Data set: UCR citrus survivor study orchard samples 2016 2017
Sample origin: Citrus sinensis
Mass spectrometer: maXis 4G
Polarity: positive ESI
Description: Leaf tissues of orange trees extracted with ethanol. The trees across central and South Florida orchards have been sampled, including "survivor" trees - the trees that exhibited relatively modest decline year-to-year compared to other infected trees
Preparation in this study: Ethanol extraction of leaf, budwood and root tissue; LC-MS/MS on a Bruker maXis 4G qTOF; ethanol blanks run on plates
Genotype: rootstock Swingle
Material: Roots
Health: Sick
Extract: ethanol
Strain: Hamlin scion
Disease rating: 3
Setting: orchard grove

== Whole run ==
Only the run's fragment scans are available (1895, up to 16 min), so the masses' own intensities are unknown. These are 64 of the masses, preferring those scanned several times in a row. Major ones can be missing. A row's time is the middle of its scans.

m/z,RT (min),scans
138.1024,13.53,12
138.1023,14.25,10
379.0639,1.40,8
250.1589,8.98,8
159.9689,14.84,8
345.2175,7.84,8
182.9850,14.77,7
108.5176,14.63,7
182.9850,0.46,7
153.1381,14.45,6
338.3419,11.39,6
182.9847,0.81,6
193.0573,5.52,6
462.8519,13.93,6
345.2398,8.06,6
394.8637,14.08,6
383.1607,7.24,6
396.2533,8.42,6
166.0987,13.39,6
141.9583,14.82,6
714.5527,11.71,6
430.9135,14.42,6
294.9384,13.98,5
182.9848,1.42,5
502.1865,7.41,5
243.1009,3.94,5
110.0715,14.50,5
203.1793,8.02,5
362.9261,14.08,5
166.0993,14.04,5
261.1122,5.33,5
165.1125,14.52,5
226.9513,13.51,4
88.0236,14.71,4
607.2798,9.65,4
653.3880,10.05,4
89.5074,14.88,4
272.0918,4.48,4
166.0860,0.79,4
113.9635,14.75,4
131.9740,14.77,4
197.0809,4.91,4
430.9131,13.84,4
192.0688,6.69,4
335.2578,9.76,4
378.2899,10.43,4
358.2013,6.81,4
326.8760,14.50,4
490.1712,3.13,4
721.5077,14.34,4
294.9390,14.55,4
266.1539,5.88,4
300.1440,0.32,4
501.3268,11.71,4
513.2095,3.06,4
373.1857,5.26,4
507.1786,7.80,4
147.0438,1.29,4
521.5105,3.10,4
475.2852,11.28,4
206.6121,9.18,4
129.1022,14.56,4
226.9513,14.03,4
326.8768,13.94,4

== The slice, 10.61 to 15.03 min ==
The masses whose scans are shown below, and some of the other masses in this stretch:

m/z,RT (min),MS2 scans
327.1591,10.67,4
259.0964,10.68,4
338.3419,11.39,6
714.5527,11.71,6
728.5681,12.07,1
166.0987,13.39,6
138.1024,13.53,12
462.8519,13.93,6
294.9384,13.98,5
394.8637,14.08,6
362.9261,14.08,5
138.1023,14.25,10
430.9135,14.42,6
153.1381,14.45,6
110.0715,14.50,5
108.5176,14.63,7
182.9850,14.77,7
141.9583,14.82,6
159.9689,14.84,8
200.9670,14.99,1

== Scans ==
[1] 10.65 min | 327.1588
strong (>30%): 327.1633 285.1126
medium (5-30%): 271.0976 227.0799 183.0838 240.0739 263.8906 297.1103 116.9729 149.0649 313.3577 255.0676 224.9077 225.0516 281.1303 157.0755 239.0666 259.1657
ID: Losses from the precursor: C3H6 to 285.1126, C4H8 to 271.0976. Formula: undetermined. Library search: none.

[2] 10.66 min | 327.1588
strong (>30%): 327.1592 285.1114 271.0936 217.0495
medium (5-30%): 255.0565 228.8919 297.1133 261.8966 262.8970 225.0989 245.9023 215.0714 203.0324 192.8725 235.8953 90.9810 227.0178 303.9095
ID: Ion C20H23O4+, likely [M+H]+ of C20H22O4; structure open.

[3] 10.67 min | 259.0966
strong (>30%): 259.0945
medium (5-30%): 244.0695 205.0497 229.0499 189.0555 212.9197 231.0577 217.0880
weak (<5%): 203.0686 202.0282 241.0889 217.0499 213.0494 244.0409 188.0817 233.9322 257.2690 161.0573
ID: Composition C15H15O4+; not identified further.

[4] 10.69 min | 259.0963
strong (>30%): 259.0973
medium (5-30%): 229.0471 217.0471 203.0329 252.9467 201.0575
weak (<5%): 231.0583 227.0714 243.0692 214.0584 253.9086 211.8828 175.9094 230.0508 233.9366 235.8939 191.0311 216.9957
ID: Composition C15H15O4+; not identified further.

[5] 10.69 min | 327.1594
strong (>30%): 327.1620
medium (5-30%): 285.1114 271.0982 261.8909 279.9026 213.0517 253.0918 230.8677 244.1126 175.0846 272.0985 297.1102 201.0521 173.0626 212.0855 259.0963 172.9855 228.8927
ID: Losses from the precursor: C3H6 to 285.1114, C4H8 to 271.0982, C5H8 to 259.0963. Formula: undetermined. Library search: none.

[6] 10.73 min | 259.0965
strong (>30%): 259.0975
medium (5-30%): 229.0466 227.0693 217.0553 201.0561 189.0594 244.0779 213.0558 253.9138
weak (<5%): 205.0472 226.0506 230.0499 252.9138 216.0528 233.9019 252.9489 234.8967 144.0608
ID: Composition C15H15O4+; not identified further.

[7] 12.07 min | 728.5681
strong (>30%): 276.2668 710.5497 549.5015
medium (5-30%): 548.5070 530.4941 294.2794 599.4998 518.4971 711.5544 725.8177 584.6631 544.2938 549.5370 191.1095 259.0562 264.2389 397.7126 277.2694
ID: Composition C41H78NO9+; not identified further. Likely class: Sphingolipids.
Peak formulas, by exact mass:
  710.5497 C41H76NO8+ (H2O lost)
  599.4998 C39H67O4+
  549.5370 C40H69+
  549.5015 C39H65O+
  548.5070 C35H66NO3+
  530.4941 C35H64NO2+
  518.4971 C34H64NO2+
  294.2794 C19H36NO+
  276.2668 C19H34N+

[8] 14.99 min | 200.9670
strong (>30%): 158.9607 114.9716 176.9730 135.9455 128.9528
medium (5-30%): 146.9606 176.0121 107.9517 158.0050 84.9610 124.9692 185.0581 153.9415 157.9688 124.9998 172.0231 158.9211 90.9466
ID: Likely inorganic or metal-containing ion.

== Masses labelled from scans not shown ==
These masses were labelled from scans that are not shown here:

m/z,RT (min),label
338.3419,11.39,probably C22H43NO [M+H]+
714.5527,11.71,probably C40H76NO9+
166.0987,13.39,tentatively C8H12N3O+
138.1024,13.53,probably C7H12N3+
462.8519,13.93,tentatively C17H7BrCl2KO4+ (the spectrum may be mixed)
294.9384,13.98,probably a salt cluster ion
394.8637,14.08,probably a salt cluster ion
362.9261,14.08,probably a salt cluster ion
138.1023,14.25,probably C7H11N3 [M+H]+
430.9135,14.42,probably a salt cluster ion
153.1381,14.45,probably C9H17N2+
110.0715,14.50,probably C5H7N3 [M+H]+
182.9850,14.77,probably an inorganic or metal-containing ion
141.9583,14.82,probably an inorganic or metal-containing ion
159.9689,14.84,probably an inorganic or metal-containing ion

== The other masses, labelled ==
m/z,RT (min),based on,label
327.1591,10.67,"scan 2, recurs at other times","probably C20H22O4 [M+H]+ (perhaps background, or a peak's tail)"
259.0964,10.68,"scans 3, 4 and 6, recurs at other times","probably C15H15O4+ (perhaps background, or a peak's tail)"
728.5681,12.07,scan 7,C41H78NO9+
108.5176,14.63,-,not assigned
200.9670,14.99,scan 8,probably an inorganic or metal-containing ion